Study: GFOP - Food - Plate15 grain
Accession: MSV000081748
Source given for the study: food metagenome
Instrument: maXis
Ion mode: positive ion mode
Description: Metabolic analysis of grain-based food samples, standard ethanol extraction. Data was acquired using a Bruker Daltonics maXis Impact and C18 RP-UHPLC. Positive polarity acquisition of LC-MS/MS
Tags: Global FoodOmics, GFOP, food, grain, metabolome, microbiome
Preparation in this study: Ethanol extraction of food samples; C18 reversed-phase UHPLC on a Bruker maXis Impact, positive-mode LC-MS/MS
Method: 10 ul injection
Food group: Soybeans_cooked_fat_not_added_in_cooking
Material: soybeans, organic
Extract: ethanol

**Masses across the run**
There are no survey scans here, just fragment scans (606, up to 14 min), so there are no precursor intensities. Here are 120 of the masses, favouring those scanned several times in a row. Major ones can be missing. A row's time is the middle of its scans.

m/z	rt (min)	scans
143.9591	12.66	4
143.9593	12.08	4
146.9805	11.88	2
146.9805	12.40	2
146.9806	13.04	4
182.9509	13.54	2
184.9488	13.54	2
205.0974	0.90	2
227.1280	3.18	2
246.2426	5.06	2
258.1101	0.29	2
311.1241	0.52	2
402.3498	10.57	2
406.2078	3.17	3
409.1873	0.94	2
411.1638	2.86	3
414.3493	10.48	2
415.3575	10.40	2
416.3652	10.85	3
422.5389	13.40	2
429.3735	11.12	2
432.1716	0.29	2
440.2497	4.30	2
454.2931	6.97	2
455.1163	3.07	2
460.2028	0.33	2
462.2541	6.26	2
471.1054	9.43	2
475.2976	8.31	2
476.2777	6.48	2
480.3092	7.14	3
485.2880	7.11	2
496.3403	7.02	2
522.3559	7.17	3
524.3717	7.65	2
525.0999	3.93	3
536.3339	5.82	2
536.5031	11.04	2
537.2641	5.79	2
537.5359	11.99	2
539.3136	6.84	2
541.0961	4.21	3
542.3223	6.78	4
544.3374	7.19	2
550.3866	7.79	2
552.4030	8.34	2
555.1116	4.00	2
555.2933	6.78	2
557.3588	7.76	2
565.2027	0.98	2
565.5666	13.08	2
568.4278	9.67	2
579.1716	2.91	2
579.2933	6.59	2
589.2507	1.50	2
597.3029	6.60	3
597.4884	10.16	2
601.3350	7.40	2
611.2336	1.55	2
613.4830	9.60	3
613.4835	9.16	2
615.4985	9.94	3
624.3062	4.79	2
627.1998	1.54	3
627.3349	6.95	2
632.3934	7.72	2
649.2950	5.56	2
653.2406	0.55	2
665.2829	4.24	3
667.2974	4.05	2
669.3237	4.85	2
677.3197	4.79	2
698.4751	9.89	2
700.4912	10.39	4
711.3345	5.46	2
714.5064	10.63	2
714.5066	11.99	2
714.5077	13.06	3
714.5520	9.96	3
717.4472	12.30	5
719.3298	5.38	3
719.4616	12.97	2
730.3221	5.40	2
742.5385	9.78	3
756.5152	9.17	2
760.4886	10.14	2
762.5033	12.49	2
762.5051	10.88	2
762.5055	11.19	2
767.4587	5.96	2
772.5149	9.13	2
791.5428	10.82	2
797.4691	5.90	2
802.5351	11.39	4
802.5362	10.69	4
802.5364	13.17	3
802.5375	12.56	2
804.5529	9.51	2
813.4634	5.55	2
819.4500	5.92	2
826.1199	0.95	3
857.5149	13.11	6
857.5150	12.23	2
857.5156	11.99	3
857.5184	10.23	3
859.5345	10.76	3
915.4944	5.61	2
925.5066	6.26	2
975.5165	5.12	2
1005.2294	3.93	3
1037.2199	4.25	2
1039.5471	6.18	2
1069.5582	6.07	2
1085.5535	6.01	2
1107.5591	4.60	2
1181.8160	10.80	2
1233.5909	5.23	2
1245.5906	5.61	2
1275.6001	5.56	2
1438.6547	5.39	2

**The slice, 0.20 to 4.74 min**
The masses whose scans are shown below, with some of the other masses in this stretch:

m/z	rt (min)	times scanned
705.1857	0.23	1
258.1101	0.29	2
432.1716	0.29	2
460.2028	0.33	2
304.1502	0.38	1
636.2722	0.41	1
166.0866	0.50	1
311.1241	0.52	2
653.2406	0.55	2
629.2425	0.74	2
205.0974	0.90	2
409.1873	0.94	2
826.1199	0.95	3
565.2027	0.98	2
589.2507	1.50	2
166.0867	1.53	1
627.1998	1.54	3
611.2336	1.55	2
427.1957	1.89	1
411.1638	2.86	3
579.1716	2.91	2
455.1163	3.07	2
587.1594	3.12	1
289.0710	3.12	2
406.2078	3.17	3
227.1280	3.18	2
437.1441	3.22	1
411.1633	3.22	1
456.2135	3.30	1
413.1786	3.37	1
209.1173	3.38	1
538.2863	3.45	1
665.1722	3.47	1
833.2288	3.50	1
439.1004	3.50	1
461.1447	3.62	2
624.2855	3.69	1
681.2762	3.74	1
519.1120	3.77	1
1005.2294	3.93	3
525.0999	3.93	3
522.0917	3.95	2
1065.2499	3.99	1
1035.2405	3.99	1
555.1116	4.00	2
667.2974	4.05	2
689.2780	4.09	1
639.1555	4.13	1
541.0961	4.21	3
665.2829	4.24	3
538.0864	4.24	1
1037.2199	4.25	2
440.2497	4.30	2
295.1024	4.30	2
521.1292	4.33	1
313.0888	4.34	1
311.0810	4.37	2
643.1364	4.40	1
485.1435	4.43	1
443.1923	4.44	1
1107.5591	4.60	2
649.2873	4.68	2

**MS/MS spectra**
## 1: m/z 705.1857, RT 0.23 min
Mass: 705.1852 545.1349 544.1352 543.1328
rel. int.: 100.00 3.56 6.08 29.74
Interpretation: Tentative composition C27H38NaO20+.
Annotated peaks:
- 705.1852 = precursor
- 543.1328 = C21H28NaO15+ (C6H10O5 lost)

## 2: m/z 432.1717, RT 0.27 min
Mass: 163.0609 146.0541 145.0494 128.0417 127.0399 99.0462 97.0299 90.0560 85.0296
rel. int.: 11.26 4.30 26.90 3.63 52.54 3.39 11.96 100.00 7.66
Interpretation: Fragments with one fitting formula: 163.0609 C6H11O5+, 127.0399 C6H7O3+.

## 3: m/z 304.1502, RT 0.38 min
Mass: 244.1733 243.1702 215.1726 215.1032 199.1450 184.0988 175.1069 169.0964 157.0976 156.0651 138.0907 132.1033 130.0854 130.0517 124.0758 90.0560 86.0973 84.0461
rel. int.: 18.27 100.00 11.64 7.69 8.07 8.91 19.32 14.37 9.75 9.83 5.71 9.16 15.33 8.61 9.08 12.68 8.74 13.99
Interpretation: Tentative composition C12H22N3O6+. This spectrum alone may not be enough to confirm it. Much of the strong signal is not assigned to this ion.

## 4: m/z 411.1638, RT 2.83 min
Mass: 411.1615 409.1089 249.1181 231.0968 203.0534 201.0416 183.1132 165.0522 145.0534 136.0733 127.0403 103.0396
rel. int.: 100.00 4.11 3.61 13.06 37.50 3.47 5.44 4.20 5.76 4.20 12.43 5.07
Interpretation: Tentative composition C18H28NaO9+. A better scan would help confirm this.
Annotated peaks:
- 411.1615 = precursor
- 203.0534 = C6H12NaO6+
- 165.0522 = C7H10NaO3+
- 103.0396 = C4H7O3+

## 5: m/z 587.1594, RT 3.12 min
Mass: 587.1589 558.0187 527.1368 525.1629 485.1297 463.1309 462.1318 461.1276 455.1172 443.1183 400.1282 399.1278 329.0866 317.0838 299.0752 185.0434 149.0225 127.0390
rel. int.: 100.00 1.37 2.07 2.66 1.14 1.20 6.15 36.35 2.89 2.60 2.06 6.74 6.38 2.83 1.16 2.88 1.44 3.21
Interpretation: [M+Na]+ of C23H32O16; a weak lead is Cc1occc(=O)c1OC1OC(COC(=O)CC(C)(O)CC(=O)O)C(O)C(O)C1OC1OCC(O)(CO)C1O or something close to it.
Annotated peaks:
- 587.1589 = precursor
- 527.1368 = C21H28NaO14+ (C2H4O2 lost)
- 461.1276 = C17H26NaO13+ (C6H6O3 lost)
- 455.1172 = C18H24NaO12+ (C5H8O4 lost)
- 399.1278 = C16H24NaO10+ (C7H8O6 lost)
- 329.0866 = C14H17O9+
- 185.0434 = C6H10NaO5+
- 127.0390 = C6H7O3+

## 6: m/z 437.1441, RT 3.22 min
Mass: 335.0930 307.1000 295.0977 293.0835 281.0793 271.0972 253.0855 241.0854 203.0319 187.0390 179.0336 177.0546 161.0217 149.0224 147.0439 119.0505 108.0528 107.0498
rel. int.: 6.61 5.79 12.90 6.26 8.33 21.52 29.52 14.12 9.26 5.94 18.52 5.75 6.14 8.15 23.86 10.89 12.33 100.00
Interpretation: Tentatively Coatlin A, O=C(c1ccc(O)c(C2OC(CO)C(O)C(O)C2O)c1O)C(O)Cc1ccc(O)cc1 (C21H24O10, [M+H]+). Class: Linear 1,3-diarylpropanoids.
Annotated peaks:
- 335.0930 = C20H15O5+
- 295.0977 = C18H15O4+
- 271.0972 = C16H15O4+ (C5H10O6 lost)
- 187.0390 = C11H7O3+
- 179.0336 = C9H7O4+
- 177.0546 = C10H9O3+
- 147.0439 = C9H7O2+
- 107.0498 = C7H7O+
Chance of each structure for C21H24O10 [M+H]+:
- 0.55 Coatlin A, O=C(c1ccc(O)c(C2OC(CO)C(O)C(O)C2O)c1O)C(O)Cc1ccc(O)cc1
- 0.03 O=C(CC(O)c1ccc(O)cc1)c1ccc(O)c(C2OC(CO)C(O)C(O)C2O)c1O
- 0.42 something else

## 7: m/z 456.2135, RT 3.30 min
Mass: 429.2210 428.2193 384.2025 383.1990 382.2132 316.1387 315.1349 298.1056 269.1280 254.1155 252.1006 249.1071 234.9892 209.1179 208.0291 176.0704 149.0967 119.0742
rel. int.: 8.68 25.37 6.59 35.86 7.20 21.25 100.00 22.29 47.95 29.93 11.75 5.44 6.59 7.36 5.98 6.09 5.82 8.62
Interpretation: [M+H]+ of C24H29N3O6; a weak lead is Renieramide, CC(C)CC1NC(=O)C(N)Cc2ccc(O)c(c2)Oc2ccc(cc2)CC(C(=O)O)NC1=O or something close to it.
Annotated peaks:
- 428.2193 = C23H30N3O5+ (CO lost)
- 383.1990 = C22H27N2O4+ (C2H3NO2 lost)
- 382.2132 = C22H28N3O3+ (C2H2O3 lost)
- 315.1349 = C17H19N2O4+ (C7H11NO2 lost)
- 254.1155 = C13H18O5+•
- 252.1006 = C13H16O5+•
- 209.1179 = C12H17O3+
- 176.0704 = C10H10NO2+
- 149.0967 = C10H13O+
Chance of each structure for C24H29N3O6 [M+H]+:
- 0.35 Renieramide, CC(C)CC1NC(=O)C(N)Cc2ccc(O)c(c2)Oc2ccc(cc2)CC(C(=O)O)NC1=O
- 0.07 CCC(C)C1NC(=O)C(N)Cc2ccc(O)c(c2)Oc2ccc(cc2)CC(C(=O)O)NC1=O (in silico)
- 0.58 something else

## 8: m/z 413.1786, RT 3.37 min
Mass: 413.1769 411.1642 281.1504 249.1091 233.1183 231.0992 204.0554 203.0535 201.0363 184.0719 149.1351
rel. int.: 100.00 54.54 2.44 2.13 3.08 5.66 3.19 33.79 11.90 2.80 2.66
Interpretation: C18H30NaO9+; most likely C18H30O9 as [M+Na]+. No structure assigned.

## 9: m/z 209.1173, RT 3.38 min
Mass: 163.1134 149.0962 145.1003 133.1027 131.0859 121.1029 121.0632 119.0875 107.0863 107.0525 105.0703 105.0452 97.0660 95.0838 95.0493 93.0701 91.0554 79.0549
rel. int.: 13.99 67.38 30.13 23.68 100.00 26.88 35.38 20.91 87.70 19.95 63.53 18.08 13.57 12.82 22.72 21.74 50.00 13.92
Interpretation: Mass differences fit CH2O2 to 163.1134, C2H4O2 to 149.0962. Formula candidates: C12H17O3+ 0.66. Assuming C12H17O3+: fragment formulas: 149.0962 C10H13O+, 131.0859 C10H11+, 107.0863 C8H11+, 105.0703 C8H9+, 97.0660 C6H9O+, 95.0493 C6H7O+, 93.0701 C7H9+, 91.0554 C7H7+, 79.0549 C6H7+.

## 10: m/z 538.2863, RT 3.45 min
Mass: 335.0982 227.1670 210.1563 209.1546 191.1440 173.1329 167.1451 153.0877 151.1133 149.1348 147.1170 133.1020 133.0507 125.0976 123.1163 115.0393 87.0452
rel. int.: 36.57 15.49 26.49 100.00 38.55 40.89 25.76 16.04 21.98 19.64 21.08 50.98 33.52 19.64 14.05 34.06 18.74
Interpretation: Tentative composition C24H44NO12+.
Annotated peaks:
- 335.0982 = C13H19O10+
- 227.1670 = C16H21N+•
- 209.1546 = C13H21O2+
- 191.1440 = C13H19O+
- 173.1329 = C13H17+
- 147.1170 = C11H15+
- 133.1020 = C10H13+
- 133.0507 = C5H9O4+
- 123.1163 = C9H15+
- 115.0393 = C5H7O3+
- 87.0452 = C4H7O2+

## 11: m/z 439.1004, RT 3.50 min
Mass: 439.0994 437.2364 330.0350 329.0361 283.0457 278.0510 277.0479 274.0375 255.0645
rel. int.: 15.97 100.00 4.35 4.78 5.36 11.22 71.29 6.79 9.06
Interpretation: Ion formula C21H20NaO9+; adduct and structure open. Much of the strong signal is not assigned to this ion.

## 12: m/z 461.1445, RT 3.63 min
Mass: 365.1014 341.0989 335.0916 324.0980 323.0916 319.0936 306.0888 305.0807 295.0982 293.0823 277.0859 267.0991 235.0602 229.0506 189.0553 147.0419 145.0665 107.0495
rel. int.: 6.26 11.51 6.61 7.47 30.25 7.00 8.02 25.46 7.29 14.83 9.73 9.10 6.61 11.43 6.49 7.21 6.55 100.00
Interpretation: C23H25O10+; most likely C23H24O10 as [M+H]+. No structure assigned.
Annotated peaks:
- 335.0916 = C20H15O5+
- 323.0916 = C19H15O5+ (C4H10O5 lost)
- 295.0982 = C18H15O4+ (C5H10O6 lost)
- 293.0823 = C18H13O4+ (C5H12O6 lost)
- 277.0859 = C18H13O3+ (C5H12O7 lost)
- 235.0602 = C12H11O5+
- 229.0506 = C13H9O4+
- 189.0553 = C11H9O3+
- 107.0495 = C7H7O+

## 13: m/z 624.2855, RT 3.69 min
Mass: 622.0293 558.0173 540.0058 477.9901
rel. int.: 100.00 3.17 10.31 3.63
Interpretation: Ion formula C27H46NO15+; adduct and structure open. This ion alone may not settle the call. Much of the strong signal is not assigned to this ion.

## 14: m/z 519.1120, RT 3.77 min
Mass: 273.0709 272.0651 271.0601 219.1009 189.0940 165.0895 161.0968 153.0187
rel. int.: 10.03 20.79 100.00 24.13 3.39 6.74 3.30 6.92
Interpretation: [M+H]+ of C24H22O13; a weak lead is O=C(O)CC(=O)OCC1OC(Oc2cc(O)c3c(=O)cc(-c4ccc(O)cc4)oc3c2)C(O)C(O)C1O or something close to it. A better scan would help confirm this.
Annotated peaks:
- 271.0601 = C15H11O5+
- 153.0187 = C7H5O4+

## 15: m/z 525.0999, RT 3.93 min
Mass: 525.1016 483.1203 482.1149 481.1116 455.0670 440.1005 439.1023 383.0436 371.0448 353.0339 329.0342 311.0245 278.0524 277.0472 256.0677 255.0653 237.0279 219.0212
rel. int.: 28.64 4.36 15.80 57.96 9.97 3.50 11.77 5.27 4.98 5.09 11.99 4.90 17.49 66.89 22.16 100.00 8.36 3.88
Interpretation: [M+Na]+ of C24H22O12; probably Malonyldaidzin, O=C(O)CC(=O)OCC1OC(Oc2ccc3c(=O)c(-c4ccc(O)cc4)coc3c2)C(O)C(O)C1O or a near isomer.
Annotated peaks:
- 525.1016 = precursor
- 481.1116 = C23H22NaO10+ (CO2 lost)
- 439.1023 = C21H20NaO9+ (C3H2O3 lost)
- 311.0245 = C9H11O12+
- 277.0472 = C15H10NaO4+
- 255.0653 = C15H11O4+
Chance of each structure for C24H22O12 [M+Na]+:
- 0.42 Malonyldaidzin, O=C(O)CC(=O)OCC1OC(Oc2ccc3c(=O)c(-c4ccc(O)cc4)coc3c2)C(O)C(O)C1O
- 0.07 O=C(O)CC(=O)OCC1OC(Oc2cc(O)c3c(=O)c(-c4ccccc4)coc3c2)C(O)C(O)C1O
- 0.51 something else

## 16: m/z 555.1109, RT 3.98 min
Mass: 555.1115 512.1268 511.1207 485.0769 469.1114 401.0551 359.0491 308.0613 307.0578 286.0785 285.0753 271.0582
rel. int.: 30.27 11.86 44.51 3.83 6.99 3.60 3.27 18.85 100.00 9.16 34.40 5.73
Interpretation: [M+Na]+ of C25H24O13; probably Biochanin A 7-(6-malonylglucoside), COc1ccc(-c2coc3cc(OC4OC(COC(=O)CC(=O)O)C(O)C(O)C4O)cc(O)c3c2=O)cc1 or a near isomer.
Annotated peaks:
- 555.1115 = precursor
- 511.1207 = C24H24NaO11+ (CO2 lost)
- 469.1114 = C22H22NaO10+ (C3H2O3 lost)
- 307.0578 = C16H12NaO5+
- 271.0582 = C13H12NaO5+
Chance of each structure for C25H24O13 [M+Na]+:
- 0.07 Biochanin A 7-(6-malonylglucoside), COc1ccc(-c2coc3cc(OC4OC(COC(=O)CC(=O)O)C(O)C(O)C4O)cc(O)c3c2=O)cc1
- 0.06 COc1ccc(-c2cc(=O)c3c(O)cc(OC4OC(COC(=O)CC(=O)O)C(O)C(O)C4O)cc3o2)cc1
- 0.87 something else

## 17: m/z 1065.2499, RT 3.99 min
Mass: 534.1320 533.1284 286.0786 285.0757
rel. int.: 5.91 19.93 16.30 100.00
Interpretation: [2M+H]+ of C25H24O13; a weak lead is Biochanin A 7-(6-malonylglucoside), COc1ccc(-c2coc3cc(OC4OC(COC(=O)CC(=O)O)C(O)C(O)C4O)cc(O)c3c2=O)cc1 or something close to it. This ion alone may not settle the call.
Annotated peaks:
- 285.0757 = C16H13O5+

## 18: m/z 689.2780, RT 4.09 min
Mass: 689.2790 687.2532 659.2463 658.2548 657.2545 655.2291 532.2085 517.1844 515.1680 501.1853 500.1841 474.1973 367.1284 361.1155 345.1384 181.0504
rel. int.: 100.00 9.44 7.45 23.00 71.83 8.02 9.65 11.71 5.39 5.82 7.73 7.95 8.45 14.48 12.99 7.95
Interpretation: C34H42N4NaO10+; most likely C34H42N4O10 as [M+Na]+. No structure assigned. Class: Tetrapyrroles and derivatives. This ion alone may not settle the call.
Annotated peaks:
- 689.2790 = precursor
- 659.2463 = C33H38N3NaO10+•
- 657.2545 = C33H38N4NaO9+ (CH4O lost)
- 501.1853 = C23H30N2NaO9+ (C11H12N2O lost)
- 367.1284 = C18H20N2NaO5+

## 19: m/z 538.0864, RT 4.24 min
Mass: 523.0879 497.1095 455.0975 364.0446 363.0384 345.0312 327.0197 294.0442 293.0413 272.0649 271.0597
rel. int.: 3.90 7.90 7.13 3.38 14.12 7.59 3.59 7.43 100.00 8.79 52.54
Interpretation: Formula candidates: C26H17N3NaO9+ 0.12.

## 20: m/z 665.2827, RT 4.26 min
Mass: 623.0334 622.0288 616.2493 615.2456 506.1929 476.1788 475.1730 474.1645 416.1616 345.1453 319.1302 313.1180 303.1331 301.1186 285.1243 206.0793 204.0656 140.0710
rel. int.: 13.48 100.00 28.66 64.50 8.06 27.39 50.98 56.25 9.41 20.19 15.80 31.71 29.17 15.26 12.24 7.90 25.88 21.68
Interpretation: C34H41N4O10+; most likely C34H40N4O10 as [M+H]+. No structure assigned. Class: Tetrapyrroles and derivatives.
Annotated peaks:
- 615.2456 = C33H35N4O8+
- 506.1929 = C27H28N3O7+ (C7H13NO3 lost)
- 476.1788 = C23H28N2O9+•
- 475.1730 = C23H27N2O9+ (C11H14N2O lost)
- 474.1645 = C23H26N2O9+•
- 416.1616 = C24H22N3O4+
- 345.1453 = C18H21N2O5+
- 319.1302 = C16H19N2O5+
- 313.1180 = C17H17N2O4+
- 303.1331 = C13H21NO7+•
- 301.1186 = C16H17N2O4+
- 285.1243 = C16H17N2O3+
- 204.0656 = C11H10NO3+
- 140.0710 = C7H10NO2+

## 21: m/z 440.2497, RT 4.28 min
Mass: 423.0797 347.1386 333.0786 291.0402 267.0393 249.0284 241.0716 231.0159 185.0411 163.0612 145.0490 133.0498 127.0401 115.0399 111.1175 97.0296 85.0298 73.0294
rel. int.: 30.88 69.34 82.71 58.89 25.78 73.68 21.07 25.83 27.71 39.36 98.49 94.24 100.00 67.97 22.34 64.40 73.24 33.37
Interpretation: [M+NH4]+ of C19H34O10; a weak lead is 1-Octen-3-yl primeveroside, C=CC(CCCCC)OC1OC(COC2OCC(O)C(O)C2O)C(O)C(O)C1O or something close to it. Class: Fatty Acyls.
Annotated peaks:
- 241.0716 = C11H13O6+
- 163.0612 = C6H11O5+
- 145.0490 = C6H9O4+
- 133.0498 = C5H9O4+
- 127.0401 = C6H7O3+
- 115.0399 = C5H7O3+
- 111.1175 = C8H15+
- 97.0296 = C5H5O2+
- 73.0294 = C3H5O2+

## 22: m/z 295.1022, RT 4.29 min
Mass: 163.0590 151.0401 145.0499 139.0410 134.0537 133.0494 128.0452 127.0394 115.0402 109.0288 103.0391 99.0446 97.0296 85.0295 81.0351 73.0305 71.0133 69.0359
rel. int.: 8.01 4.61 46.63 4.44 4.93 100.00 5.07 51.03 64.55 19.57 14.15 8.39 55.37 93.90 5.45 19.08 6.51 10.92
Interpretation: Mass differences fit C6H10O5 to 133.0494. Fragments with one fitting formula: 145.0499 C6H9O4+, 127.0394 C6H7O3+, 109.0288 C6H5O2+, 103.0391 C4H7O3+, 99.0446 C5H7O2+, 71.0133 C3H3O2+.

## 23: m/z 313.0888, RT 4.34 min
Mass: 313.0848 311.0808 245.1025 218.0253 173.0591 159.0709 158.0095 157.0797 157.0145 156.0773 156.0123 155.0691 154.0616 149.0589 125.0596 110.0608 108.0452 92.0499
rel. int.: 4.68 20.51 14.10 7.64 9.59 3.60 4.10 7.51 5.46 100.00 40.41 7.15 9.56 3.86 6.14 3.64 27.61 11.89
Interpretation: Fragments with one fitting formula: 156.0773 C6H10N3O2+, 154.0616 C6H8N3O2+, 108.0452 C6H6NO+, 92.0499 C6H6N+.

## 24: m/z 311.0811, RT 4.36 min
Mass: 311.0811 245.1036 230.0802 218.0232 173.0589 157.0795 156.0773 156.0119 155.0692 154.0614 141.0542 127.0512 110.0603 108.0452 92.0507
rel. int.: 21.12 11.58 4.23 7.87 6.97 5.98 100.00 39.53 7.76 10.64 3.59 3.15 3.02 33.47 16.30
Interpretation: Likely Sulfadimethoxine, COc1cc(NS(=O)(=O)c2ccc(N)cc2)nc(OC)n1 (C12H14N4O4S, [M+H]+). Class: Benzene and substituted derivatives.
Annotated peaks:
- 311.0811 = precursor
- 245.1036 = C12H13N4O2+ (H2O2S lost)
- 218.0232 = C6H8N3O4S+ (C6H7N lost)
- 156.0773 = C6H10N3O2+ (C6H5NO2S lost)
- 156.0119 = C6H6NO2S+ (C6H9N3O2 lost)
- 154.0614 = C6H8N3O2+ (C6H7NO2S lost)
- 108.0452 = C6H6NO+
- 92.0507 = C6H6N+
Chance of each structure for C12H14N4O4S [M+H]+:
- 0.79 Sulfadimethoxine, COc1cc(NS(=O)(=O)c2ccc(N)cc2)nc(OC)n1
- 0.09 sulphamoprine, COc1cc(OC)nc(NS(=O)(=O)c2ccc(N)cc2)n1
- 0.05 Sulfadoxine, COc1ncnc(NS(=O)(=O)c2ccc(N)cc2)c1OC
- 0.07 something else

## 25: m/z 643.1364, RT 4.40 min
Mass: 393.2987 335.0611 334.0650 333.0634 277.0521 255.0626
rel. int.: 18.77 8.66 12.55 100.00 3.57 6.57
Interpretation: Comes out with scan 24, and together they fit one molecule, C12H14N4O4S, as [M+H]+ there and [2M+Na]+ here. That would make the ion C24H28N8NaO8S2+.

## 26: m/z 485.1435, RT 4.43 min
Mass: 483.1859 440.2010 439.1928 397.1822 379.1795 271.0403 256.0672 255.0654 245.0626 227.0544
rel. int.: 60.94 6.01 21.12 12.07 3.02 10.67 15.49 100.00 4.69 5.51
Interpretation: C25H25O10+; most likely C25H24O10 as [M+H]+. No structure assigned. Much of the strong signal is not assigned to this ion.

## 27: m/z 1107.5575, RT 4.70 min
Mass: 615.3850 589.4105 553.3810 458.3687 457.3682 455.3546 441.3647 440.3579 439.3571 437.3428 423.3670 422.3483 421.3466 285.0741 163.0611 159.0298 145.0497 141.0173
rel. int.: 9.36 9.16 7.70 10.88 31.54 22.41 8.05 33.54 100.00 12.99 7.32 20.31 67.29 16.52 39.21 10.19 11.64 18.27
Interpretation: Level 3: C53H86O24 | [M+H]+ | CC1(C)CC2C3=CCC4C5(C)CCC(OC6OC(C(=O)O)C(O)C(O)C6OC6OC(CO)C(O)C(O)C6O)C(C)(CO)C5CCC4(C)C3(C)CCC2(C)C(OC2OCC(O)C(OC3OC(CO)C(O)C(O)C3O)C2O)C1O or isomer. (Prenol lipids).
Annotated peaks:
- 457.3682 = C30H49O3+
- 439.3571 = C30H47O2+
- 421.3466 = C30H45O+
- 163.0611 = C6H11O5+
- 159.0298 = C6H7O5+
- 145.0497 = C6H9O4+

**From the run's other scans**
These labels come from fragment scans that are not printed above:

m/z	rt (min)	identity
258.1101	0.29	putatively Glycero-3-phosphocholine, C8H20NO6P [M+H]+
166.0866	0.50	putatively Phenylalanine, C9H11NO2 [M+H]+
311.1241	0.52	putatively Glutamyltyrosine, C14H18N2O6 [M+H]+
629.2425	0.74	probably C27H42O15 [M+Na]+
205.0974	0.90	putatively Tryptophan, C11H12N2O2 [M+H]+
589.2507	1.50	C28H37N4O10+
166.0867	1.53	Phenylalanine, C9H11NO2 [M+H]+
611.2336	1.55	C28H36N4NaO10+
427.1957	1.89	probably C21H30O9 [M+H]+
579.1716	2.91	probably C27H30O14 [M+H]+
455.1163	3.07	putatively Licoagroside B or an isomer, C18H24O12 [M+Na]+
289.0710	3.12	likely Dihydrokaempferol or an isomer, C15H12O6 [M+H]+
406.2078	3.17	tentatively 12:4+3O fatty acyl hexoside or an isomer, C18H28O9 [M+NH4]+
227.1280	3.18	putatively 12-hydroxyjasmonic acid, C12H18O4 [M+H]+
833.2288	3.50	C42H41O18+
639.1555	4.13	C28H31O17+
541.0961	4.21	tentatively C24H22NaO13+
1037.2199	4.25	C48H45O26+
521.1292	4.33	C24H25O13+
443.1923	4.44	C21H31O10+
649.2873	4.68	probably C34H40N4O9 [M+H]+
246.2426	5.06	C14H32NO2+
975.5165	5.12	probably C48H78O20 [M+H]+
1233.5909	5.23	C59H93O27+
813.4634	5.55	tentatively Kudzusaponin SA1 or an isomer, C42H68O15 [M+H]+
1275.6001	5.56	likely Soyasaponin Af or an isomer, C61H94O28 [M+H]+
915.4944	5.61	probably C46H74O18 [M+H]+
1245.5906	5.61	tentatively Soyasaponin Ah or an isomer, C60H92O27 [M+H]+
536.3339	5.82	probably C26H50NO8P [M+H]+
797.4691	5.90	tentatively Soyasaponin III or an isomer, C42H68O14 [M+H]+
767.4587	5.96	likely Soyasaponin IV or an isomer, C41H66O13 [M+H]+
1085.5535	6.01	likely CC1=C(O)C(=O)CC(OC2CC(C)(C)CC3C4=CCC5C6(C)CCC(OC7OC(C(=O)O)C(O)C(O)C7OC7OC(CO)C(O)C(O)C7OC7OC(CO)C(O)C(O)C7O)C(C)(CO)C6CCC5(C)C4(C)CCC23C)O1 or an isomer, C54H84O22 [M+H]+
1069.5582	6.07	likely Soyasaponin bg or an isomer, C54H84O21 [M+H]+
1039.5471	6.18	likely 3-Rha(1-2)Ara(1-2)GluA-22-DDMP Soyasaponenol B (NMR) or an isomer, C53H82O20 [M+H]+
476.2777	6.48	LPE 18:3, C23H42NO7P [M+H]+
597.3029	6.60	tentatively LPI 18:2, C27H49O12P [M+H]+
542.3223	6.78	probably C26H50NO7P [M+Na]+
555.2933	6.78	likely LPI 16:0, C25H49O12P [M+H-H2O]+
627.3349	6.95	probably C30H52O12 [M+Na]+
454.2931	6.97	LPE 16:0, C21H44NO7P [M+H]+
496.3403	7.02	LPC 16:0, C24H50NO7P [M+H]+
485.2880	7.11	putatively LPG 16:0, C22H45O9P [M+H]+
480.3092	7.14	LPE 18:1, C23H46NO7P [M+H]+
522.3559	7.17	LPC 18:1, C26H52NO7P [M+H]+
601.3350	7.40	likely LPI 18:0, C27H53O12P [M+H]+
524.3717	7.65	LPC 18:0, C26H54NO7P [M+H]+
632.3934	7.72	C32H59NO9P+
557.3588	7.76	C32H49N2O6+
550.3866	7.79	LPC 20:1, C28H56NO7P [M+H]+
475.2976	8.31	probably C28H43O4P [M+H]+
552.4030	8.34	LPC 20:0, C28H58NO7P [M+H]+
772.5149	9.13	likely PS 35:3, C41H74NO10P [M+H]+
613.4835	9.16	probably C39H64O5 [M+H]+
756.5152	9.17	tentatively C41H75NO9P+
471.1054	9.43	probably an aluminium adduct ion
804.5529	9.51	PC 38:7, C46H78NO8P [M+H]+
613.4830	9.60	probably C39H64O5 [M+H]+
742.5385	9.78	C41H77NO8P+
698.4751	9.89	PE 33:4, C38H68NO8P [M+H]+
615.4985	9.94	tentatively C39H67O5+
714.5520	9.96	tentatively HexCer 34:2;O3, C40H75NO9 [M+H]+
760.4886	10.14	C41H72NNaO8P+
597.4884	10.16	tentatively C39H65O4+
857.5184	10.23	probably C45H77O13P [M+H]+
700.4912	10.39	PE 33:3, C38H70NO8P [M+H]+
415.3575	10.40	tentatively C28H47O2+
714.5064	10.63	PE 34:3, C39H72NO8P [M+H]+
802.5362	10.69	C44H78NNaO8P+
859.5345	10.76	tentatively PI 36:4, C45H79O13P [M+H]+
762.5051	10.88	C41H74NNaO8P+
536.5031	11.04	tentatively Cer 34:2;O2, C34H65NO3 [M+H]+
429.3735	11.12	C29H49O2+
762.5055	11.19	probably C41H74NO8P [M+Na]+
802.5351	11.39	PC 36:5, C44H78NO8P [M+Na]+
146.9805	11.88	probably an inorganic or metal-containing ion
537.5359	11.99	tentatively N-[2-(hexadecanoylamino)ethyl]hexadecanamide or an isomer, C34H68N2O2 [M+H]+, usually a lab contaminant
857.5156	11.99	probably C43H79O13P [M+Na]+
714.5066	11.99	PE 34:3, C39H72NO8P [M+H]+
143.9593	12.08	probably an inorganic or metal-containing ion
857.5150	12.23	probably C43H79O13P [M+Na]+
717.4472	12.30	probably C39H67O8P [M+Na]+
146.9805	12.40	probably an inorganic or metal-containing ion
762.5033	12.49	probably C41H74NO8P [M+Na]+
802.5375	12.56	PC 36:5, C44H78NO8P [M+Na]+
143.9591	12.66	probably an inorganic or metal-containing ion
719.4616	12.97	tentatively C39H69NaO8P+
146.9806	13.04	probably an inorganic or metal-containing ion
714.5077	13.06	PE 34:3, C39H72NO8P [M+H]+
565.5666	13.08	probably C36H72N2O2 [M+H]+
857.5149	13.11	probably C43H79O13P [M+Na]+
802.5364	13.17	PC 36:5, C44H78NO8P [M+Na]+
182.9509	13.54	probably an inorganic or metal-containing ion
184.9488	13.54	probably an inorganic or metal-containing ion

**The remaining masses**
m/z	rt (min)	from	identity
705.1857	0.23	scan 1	tentatively C27H38NaO20+
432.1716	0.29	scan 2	not assigned
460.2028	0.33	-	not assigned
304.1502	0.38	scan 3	tentatively C12H22N3O6+ (the spectrum may be mixed)
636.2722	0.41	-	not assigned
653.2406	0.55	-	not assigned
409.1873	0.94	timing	probably [2M+H]+ of the molecule that gives 205.0974 (putatively Tryptophan)
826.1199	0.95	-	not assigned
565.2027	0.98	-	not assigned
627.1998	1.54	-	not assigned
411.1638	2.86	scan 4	tentatively C18H28NaO9+
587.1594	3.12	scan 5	tentatively Cc1occc(=O)c1OC1OC(COC(=O)CC(C)(O)CC(=O)O)C(O)C(O)C1OC1OCC(O)(CO)C1O or an isomer, C23H32O16 [M+Na]+
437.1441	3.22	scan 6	tentatively Coatlin A, C21H24O10 [M+H]+
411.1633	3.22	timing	probably [M+Na]+ of the molecule that gives 406.2078 (tentatively 12:4+3O fatty acyl hexoside or an isomer)
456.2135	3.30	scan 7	tentatively Renieramide or an isomer, C24H29N3O6 [M+H]+
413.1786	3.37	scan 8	probably C18H30O9 [M+Na]+
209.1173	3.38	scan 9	not assigned
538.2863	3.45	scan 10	tentatively C24H44NO12+
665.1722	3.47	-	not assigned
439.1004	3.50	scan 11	probably C21H20NaO9+ (the spectrum may be mixed)
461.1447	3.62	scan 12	probably C23H24O10 [M+H]+
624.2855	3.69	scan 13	probably C27H46NO15+ (the spectrum may be mixed)
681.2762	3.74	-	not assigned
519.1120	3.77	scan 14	tentatively O=C(O)CC(=O)OCC1OC(Oc2cc(O)c3c(=O)cc(-c4ccc(O)cc4)oc3c2)C(O)C(O)C1O or an isomer, C24H22O13 [M+H]+
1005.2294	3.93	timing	probably [2M+H]+ of the molecule that gives 525.0999 (likely Malonyldaidzin or an isomer)
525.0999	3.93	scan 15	likely Malonyldaidzin or an isomer, C24H22O12 [M+Na]+
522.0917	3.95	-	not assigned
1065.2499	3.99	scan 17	tentatively Biochanin A 7-(6-malonylglucoside) or an isomer, C25H24O13 [2M+H]+
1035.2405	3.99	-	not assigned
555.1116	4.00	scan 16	likely Biochanin A 7-(6-malonylglucoside) or an isomer, C25H24O13 [M+Na]+
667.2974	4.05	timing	probably [M+H]+ of the molecule that gives 689.2780 (C34H42N4O10)
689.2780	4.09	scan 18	probably C34H42N4O10 [M+Na]+
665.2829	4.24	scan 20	probably C34H40N4O10 [M+H]+
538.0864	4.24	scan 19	not assigned
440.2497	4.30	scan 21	tentatively 1-Octen-3-yl primeveroside or an isomer, C19H34O10 [M+NH4]+
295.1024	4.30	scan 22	not assigned
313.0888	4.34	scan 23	not assigned
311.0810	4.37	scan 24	likely Sulfadimethoxine, C12H14N4O4S [M+H]+, often an added standard
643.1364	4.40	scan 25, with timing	probably [2M+Na]+ of the molecule that gives 311.0810 (likely Sulfadimethoxine), often an added standard
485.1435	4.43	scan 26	probably C25H24O10 [M+H]+ (the spectrum may be mixed)
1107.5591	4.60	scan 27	tentatively CC1(C)CC2C3=CCC4C5(C)CCC(OC6OC(C(=O)O)C(O)C(O)C6OC6OC(CO)C(O)C(O)C6O)C(C)(CO)C5CCC4(C)C3(C)CCC2(C)C(OC2OCC(O)C(OC3OC(CO)C(O)C(O)C3O)C2O)C1O or an isomer, C53H86O24 [M+H]+
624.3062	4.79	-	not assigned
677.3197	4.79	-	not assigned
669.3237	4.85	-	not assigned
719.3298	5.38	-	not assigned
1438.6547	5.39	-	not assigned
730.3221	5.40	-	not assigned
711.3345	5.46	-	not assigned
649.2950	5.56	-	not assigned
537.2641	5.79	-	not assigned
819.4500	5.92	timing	probably [M+Na]+ of the molecule that gives 797.4691 (tentatively Soyasaponin III or an isomer)
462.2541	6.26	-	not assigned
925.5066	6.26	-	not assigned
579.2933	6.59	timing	probably [M+H-H2O]+ of the molecule that gives 597.3029 (tentatively LPI 18:2)
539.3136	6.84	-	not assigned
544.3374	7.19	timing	probably [M+Na]+ of the molecule that gives 522.3559 (LPC 18:1)
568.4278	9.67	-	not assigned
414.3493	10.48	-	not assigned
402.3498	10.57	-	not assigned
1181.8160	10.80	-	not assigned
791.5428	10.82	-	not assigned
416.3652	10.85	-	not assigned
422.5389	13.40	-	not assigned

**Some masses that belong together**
- At 0.90 min, 2 masses probably come from one molecule, putatively Tryptophan (C11H12N2O2): 205.0974 [M+H]+ and 409.1873 [2M+H]+.
- At 3.17 min, 2 masses probably come from one molecule, tentatively 12:4+3O fatty acyl hexoside or an isomer (C18H28O9): 406.2078 [M+NH4]+ and 411.1633 [M+Na]+.
- At 3.93 min, 2 masses probably come from one molecule, likely Malonyldaidzin or an isomer (C24H22O12): 525.0999 [M+Na]+ and 1005.2294 [2M+H]+.
- At 4.09 min, 2 masses probably come from one molecule, C34H42N4O10: 689.2780 [M+Na]+ and 667.2974 [M+H]+.
- At 4.37 min, 2 masses probably come from one molecule, likely Sulfadimethoxine (C12H14N4O4S), often an added standard: 311.0810 [M+H]+ and 643.1364 [2M+Na]+.
- At 5.90 min, 2 masses probably come from one molecule, tentatively Soyasaponin III or an isomer (C42H68O14): 797.4691 [M+H]+ and 819.4500 [M+Na]+.
- At 6.60 min, 2 masses probably come from one molecule, tentatively LPI 18:2 (C27H49O12P): 597.3029 [M+H]+ and 579.2933 [M+H-H2O]+.
- At 7.17 min, 2 masses probably come from one molecule, LPC 18:1 (C26H52NO7P): 522.3559 [M+H]+ and 544.3374 [M+Na]+.